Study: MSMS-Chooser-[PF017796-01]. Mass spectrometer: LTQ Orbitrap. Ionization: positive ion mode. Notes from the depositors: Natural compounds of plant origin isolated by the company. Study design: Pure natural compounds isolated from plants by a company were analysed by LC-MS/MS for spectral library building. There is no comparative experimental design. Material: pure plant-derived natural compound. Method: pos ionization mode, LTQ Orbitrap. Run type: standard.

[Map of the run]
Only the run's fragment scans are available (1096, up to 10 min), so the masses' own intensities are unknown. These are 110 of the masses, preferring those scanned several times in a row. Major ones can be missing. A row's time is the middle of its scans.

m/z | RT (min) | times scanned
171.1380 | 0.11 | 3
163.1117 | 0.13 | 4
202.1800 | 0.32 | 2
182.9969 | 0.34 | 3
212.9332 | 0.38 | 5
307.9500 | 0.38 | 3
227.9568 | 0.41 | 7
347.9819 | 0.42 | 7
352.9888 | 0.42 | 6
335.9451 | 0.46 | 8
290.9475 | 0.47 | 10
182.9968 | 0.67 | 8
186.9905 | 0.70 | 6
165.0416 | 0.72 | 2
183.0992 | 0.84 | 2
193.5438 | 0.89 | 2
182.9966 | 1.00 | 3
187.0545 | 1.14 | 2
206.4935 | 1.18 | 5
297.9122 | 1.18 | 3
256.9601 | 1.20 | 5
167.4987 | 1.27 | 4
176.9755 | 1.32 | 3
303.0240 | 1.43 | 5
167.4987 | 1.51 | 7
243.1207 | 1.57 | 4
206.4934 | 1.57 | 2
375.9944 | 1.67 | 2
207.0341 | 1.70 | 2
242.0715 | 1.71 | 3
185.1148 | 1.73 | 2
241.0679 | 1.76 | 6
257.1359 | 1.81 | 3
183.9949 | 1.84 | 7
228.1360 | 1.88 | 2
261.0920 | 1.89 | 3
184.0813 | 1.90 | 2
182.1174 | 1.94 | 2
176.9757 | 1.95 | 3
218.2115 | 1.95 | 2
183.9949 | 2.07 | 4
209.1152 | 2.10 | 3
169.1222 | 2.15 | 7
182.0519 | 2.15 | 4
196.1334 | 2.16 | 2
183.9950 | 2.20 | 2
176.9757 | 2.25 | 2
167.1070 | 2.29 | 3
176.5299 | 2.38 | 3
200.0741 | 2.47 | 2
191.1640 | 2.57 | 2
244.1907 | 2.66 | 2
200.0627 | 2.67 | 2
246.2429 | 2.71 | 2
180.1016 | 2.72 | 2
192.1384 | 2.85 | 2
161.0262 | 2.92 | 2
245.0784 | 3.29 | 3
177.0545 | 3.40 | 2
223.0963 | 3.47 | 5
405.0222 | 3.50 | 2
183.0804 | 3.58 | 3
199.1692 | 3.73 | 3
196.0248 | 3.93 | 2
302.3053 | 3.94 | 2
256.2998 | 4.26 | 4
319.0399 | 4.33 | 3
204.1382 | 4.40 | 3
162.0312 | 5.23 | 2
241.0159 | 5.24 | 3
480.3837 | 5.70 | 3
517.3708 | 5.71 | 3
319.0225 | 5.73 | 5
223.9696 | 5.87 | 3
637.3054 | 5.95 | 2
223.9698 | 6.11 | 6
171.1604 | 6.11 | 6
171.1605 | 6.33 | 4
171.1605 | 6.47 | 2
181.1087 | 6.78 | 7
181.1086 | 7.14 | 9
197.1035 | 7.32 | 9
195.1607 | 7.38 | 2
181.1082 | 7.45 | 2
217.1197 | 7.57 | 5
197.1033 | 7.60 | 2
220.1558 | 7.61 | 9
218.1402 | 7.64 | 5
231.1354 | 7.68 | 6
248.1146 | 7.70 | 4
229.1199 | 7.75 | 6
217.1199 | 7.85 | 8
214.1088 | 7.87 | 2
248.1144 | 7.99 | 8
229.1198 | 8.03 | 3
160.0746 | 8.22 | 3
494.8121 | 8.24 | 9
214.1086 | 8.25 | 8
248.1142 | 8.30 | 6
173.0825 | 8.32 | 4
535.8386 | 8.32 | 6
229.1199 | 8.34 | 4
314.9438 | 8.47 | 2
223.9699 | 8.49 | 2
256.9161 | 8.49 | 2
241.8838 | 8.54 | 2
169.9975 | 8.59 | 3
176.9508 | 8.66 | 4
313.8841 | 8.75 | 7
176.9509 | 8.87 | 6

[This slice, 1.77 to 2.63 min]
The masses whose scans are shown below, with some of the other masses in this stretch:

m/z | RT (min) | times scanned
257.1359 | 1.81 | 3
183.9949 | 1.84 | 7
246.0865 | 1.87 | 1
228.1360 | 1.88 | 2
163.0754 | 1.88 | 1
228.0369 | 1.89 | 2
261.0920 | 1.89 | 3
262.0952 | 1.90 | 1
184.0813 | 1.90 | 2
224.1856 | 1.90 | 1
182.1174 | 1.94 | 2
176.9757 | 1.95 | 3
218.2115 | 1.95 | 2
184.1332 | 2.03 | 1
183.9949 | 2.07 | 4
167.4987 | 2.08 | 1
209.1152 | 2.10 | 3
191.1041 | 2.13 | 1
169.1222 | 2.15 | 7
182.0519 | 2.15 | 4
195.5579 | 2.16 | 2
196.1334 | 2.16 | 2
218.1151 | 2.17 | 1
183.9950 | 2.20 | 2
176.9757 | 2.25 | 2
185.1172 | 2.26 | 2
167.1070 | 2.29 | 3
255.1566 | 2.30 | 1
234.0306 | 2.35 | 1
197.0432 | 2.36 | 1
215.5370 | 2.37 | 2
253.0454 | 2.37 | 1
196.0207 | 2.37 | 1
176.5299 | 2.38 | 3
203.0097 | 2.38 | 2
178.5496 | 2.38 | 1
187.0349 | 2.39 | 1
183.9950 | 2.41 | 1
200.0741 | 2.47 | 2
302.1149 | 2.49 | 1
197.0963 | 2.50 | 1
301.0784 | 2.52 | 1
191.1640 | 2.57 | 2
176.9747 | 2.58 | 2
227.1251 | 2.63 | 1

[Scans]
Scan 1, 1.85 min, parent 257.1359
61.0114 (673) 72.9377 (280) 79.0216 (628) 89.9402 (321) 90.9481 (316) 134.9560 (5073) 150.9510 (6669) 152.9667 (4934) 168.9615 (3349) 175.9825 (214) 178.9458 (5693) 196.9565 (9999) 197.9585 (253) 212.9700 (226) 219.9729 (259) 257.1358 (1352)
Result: Reads as inorganic or metal-containing ion.

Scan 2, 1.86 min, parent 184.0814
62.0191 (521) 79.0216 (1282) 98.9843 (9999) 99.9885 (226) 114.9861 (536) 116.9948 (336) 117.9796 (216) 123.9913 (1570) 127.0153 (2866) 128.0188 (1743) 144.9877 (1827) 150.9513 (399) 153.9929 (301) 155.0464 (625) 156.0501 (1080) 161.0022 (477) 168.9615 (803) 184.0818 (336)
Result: Mass differences fit C2H4 to 156.0501, C4H8 to 128.0188.

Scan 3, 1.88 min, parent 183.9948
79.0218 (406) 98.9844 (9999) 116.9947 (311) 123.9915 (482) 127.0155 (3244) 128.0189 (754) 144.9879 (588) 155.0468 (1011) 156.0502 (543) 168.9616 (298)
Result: Reads as inorganic or metal-containing ion. This scan alone may not settle the call.

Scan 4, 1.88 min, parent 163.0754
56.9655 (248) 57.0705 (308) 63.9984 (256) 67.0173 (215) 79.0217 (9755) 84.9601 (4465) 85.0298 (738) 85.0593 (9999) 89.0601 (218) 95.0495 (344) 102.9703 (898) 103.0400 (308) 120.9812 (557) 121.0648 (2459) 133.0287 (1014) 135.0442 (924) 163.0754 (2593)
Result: Tentative composition C10H11O2+. Much of the strong signal is not assigned to this ion.

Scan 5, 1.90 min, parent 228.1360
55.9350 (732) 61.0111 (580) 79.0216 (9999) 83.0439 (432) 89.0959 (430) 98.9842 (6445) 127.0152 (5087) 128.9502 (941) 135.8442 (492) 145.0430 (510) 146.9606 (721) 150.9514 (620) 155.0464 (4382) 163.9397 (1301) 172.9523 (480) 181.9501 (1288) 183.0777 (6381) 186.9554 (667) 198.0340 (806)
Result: C8H23NO4P+; most likely C8H19O4P as [M+NH4]+. No structure assigned.
Peak assignments: m/z 89.0959 C5H13O+ loss of C3H10NO3P; m/z 98.9842 H4O4P+ loss of C8H19N; m/z 127.0152 C2H8O4P+ loss of C6H15N; m/z 155.0464 C4H12O4P+ loss of C4H11N; m/z 183.0777 C6H16O4P+ loss of C2H7N

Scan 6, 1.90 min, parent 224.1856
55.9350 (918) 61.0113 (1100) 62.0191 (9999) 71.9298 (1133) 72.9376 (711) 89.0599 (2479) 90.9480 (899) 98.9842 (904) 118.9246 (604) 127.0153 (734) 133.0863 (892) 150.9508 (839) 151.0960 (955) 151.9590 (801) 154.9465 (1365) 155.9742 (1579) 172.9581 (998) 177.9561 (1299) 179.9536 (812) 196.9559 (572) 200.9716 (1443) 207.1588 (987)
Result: Tentative composition C10H26NO4+. The call may need more than this one scan. Much of the strong signal is not assigned to this ion.

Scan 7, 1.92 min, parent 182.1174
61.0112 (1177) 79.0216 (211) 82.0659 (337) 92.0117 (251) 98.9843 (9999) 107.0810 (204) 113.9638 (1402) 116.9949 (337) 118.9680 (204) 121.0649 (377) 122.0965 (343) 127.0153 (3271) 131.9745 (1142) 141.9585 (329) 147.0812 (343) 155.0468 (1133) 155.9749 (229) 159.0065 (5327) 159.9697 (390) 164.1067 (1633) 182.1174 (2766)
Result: The ion is C10H16NO2+. Much of the strong signal is not assigned to this ion.

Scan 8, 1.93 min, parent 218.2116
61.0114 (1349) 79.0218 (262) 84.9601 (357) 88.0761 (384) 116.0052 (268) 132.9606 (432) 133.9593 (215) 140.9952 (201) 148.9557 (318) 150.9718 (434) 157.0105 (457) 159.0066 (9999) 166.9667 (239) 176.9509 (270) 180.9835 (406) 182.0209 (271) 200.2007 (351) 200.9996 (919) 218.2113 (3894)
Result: The ion is C12H28NO2+. Much of the strong signal is not assigned to this ion.

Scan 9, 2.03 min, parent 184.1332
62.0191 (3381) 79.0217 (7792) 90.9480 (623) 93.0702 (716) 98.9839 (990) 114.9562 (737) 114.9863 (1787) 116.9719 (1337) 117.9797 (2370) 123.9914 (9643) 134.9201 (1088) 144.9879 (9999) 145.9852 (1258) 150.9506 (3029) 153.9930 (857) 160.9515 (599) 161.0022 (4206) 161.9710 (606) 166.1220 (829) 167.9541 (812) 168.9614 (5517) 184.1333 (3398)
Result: Tentative composition C10H18NO2+. The call may need more than this one scan. Much of the strong signal is not assigned to this ion.

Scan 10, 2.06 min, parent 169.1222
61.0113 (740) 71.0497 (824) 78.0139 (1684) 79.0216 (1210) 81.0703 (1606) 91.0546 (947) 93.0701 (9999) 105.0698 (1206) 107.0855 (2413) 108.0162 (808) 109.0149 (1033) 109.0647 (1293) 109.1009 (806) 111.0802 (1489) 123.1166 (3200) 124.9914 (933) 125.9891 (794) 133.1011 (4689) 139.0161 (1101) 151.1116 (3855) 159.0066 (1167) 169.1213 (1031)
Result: The ion is C10H17O2+.
Peak assignments: m/z 71.0497 C4H7O+ loss of C6H10O; m/z 81.0703 C6H9+ loss of C4H8O2; m/z 91.0546 C7H7+; m/z 93.0701 C7H9+ loss of C3H8O2; m/z 105.0698 C8H9+; m/z 107.0855 C8H11+ loss of C2H6O2; m/z 109.0647 C7H9O+ loss of C3H8O; m/z 109.1009 C8H13+ loss of C2H4O2; m/z 111.0802 C7H11O+ loss of C3H6O; m/z 123.1166 C9H15+ loss of CH2O2; m/z 133.1011 C10H13+ loss of 2 H2O; m/z 151.1116 C10H15O+ loss of H2O; m/z 169.1213 C10H17O2+ precursor

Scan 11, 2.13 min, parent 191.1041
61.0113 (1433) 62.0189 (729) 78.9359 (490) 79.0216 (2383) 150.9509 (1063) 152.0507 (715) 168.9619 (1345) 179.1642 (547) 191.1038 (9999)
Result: Tentative composition C10H16NaO2+.

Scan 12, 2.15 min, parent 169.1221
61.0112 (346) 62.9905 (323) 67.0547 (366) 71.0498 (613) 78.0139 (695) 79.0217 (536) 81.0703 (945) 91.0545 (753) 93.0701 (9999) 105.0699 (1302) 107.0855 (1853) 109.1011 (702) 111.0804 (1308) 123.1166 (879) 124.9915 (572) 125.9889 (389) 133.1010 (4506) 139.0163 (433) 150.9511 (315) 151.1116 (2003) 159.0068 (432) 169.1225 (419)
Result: C10H17O2+; most likely C10H16O2 as [M+H]+. No structure assigned.
Peak assignments: m/z 71.0498 C4H7O+ loss of C6H10O; m/z 81.0703 C6H9+ loss of C4H8O2; m/z 91.0545 C7H7+; m/z 93.0701 C7H9+ loss of C3H8O2; m/z 105.0699 C8H9+; m/z 107.0855 C8H11+ loss of C2H6O2; m/z 109.1011 C8H13+ loss of C2H4O2; m/z 111.0804 C7H11O+ loss of C3H6O; m/z 123.1166 C9H15+ loss of CH2O2; m/z 133.1010 C10H13+ loss of 2 H2O; m/z 151.1116 C10H15O+ loss of H2O; m/z 169.1225 C10H17O2+ precursor

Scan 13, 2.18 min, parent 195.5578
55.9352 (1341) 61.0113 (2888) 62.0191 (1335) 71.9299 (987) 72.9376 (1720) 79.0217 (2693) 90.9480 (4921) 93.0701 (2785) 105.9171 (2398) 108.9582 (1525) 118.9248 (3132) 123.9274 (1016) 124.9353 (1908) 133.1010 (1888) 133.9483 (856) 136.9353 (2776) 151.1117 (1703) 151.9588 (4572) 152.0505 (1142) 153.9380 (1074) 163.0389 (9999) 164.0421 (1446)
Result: Reads as inorganic or metal-containing ion.

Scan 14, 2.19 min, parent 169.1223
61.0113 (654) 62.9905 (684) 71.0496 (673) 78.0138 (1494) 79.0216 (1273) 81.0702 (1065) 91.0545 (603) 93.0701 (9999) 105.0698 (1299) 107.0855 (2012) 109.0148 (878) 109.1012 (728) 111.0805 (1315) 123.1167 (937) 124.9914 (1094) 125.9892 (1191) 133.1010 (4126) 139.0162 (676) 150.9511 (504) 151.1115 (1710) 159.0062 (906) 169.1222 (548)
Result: The ion is C10H17O2+.
Peak assignments: m/z 71.0496 C4H7O+ loss of C6H10O; m/z 81.0702 C6H9+ loss of C4H8O2; m/z 91.0545 C7H7+; m/z 93.0701 C7H9+ loss of C3H8O2; m/z 105.0698 C8H9+; m/z 107.0855 C8H11+ loss of C2H6O2; m/z 109.1012 C8H13+ loss of C2H4O2; m/z 111.0805 C7H11O+ loss of C3H6O; m/z 123.1167 C9H15+ loss of CH2O2; m/z 133.1010 C10H13+ loss of 2 H2O; m/z 151.1115 C10H15O+ loss of H2O; m/z 169.1222 C10H17O2+ precursor

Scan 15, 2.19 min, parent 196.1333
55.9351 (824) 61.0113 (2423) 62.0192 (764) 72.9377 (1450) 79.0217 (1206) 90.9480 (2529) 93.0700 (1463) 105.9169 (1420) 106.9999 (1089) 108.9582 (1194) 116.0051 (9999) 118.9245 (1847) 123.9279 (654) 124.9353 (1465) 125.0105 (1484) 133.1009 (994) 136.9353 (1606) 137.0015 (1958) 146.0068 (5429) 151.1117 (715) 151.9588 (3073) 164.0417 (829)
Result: Small ions: 133.1009 C10H13+, 93.0700 C7H9+.

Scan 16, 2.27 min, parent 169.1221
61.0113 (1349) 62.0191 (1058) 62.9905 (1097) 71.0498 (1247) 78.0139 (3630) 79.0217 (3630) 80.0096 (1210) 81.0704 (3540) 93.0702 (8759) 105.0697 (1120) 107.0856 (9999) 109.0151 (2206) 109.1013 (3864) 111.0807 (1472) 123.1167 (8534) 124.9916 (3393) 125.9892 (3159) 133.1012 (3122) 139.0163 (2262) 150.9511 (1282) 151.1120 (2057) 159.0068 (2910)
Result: The ion is C10H17O2+.
Chance of each structure for C10H16O2 [M+H]+: Geranic acid, CC(C)=CCCC(C)=CC(=O)O, p=22%; jasmolactone, CC=CCCC1CCCC(=O)O1, p=11%; Iridomyrmecin, CC1CCC2C(C)C(=O)OCC12, p=8%; 5-(4-methylpent-3-enyl)oxolan-2-one, CC(C)=CCCC1CCC(=O)O1, p=5%; not listed, p=54%
Peak assignments: m/z 71.0498 C4H7O+ loss of C6H10O; m/z 81.0704 C6H9+ loss of C4H8O2; m/z 93.0702 C7H9+ loss of C3H8O2; m/z 105.0697 C8H9+; m/z 107.0856 C8H11+ loss of C2H6O2; m/z 109.1013 C8H13+ loss of C2H4O2; m/z 111.0807 C7H11O+ loss of C3H6O; m/z 123.1167 C9H15+ loss of CH2O2; m/z 133.1012 C10H13+ loss of 2 H2O; m/z 151.1120 C10H15O+ loss of H2O

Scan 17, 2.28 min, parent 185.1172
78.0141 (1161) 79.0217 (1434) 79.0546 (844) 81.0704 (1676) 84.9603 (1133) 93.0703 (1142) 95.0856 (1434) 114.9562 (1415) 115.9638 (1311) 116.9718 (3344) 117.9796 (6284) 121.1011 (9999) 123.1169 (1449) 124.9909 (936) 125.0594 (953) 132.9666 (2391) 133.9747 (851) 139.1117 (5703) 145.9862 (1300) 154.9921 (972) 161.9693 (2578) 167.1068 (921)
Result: C10H17O3+; most likely C10H16O3 as [M+H]+. No structure assigned. Much of the strong signal is not assigned to this ion.

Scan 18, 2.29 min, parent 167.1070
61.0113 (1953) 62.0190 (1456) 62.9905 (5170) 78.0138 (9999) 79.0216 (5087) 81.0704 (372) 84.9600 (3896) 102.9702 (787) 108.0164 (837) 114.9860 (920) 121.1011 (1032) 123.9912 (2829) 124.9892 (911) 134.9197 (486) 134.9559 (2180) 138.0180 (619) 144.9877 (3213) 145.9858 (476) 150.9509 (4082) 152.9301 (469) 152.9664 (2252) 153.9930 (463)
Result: Appears at about the same time as scan 17, and the two masses fit one molecule, C10H16O3, as [M+H]+ there and [M+H-H2O]+ here. That would make the ion C10H15O2+.

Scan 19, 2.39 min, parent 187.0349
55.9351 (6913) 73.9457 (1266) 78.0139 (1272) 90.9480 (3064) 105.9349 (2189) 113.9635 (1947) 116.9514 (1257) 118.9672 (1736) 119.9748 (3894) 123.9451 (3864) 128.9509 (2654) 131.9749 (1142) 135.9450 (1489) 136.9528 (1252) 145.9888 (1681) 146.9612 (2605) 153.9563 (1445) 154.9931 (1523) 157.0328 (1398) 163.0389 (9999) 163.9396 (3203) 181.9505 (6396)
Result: Reads as inorganic or metal-containing ion.

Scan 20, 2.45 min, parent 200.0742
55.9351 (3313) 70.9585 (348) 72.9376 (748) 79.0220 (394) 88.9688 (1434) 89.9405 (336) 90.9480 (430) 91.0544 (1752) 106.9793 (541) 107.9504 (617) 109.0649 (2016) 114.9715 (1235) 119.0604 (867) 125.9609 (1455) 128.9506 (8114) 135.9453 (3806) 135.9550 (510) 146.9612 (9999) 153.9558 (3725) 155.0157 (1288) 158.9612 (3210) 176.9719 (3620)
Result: Tentative composition C9H14NO2S+. The call may need more than this one scan. Much of the strong signal is not assigned to this ion.

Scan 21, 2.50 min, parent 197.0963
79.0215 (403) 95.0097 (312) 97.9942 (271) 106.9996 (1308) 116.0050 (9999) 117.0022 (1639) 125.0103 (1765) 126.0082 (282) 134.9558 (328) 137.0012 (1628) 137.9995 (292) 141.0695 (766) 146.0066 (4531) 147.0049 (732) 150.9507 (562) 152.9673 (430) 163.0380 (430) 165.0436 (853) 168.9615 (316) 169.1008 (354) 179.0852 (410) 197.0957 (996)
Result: Tentative composition C14H13O+. The call may need more than this one scan. Much of the strong signal is not assigned to this ion.

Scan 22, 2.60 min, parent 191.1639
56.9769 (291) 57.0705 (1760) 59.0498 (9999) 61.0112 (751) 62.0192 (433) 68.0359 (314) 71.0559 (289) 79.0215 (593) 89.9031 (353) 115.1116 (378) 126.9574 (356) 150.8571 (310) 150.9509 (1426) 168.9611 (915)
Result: C10H23O3+; most likely C10H22O3 as [M+H]+. No structure assigned. This scan alone may not settle the call.
Chance of each structure for C10H22O3 [M+H]+: 1-(1-butoxypropan-2-yloxy)propan-2-ol, CCCCOCC(C)OCC(C)O, p=5%; 3-(3-butoxypropoxy)propan-1-ol, CCCCOCCCOCCCO (in silico), p=5%; not listed, p=90%
Peak assignments: m/z 57.0705 C4H9+ loss of C6H14O3; m/z 59.0498 C3H7O+ loss of C7H16O2

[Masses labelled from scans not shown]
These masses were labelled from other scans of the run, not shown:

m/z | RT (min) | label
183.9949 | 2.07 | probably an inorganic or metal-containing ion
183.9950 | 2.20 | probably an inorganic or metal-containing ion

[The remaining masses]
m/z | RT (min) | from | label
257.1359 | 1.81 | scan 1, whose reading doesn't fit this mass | unknown
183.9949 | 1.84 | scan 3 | probably an inorganic or metal-containing ion
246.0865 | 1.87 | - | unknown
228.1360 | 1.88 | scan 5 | probably C8H19O4P [M+NH4]+
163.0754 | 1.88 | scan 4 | tentatively C10H11O2+ (the spectrum may be mixed)
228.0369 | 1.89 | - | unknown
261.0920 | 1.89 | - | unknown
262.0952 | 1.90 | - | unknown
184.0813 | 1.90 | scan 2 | unknown
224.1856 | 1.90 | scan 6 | tentatively C10H26NO4+ (the spectrum may be mixed)
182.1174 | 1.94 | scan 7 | probably C10H16NO2+ (the spectrum may be mixed)
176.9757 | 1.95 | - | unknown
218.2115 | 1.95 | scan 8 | probably C12H28NO2+ (the spectrum may be mixed)
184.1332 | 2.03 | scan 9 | tentatively C10H18NO2+ (the spectrum may be mixed)
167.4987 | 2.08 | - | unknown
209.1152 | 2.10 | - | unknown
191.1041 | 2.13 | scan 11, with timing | probably [M+Na]+ of the molecule that gives 169.1222 (C10H16O2)
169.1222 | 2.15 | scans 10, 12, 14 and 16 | probably C10H16O2 [M+H]+
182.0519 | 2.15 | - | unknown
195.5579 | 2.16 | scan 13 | probably an inorganic or metal-containing ion
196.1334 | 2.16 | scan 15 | unknown
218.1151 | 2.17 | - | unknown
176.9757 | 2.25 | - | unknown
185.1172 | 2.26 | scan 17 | probably C10H16O3 [M+H]+ (the spectrum may be mixed)
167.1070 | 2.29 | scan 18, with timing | probably [M+H-H2O]+ of the molecule that gives 185.1172 (C10H16O3)
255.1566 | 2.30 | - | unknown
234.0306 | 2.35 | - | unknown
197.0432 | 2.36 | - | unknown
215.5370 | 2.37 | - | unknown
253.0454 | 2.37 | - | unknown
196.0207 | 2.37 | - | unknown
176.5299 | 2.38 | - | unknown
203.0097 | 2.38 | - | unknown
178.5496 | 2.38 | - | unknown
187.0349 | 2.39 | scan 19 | probably an inorganic or metal-containing ion
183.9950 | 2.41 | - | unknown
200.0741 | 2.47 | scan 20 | tentatively C9H14NO2S+ (the spectrum may be mixed)
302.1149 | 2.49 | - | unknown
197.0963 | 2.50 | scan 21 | tentatively C14H13O+ (the spectrum may be mixed)
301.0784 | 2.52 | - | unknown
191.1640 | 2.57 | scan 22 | probably C10H22O3 [M+H]+
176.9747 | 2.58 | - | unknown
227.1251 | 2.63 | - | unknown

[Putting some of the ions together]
- At 2.15 min, 2 masses probably come from one molecule, C10H16O2: 169.1222 [M+H]+ and 191.1041 [M+Na]+.
- At 2.26 min, 2 masses probably come from one molecule, C10H16O3: 185.1172 [M+H]+ and 167.1070 [M+H-H2O]+.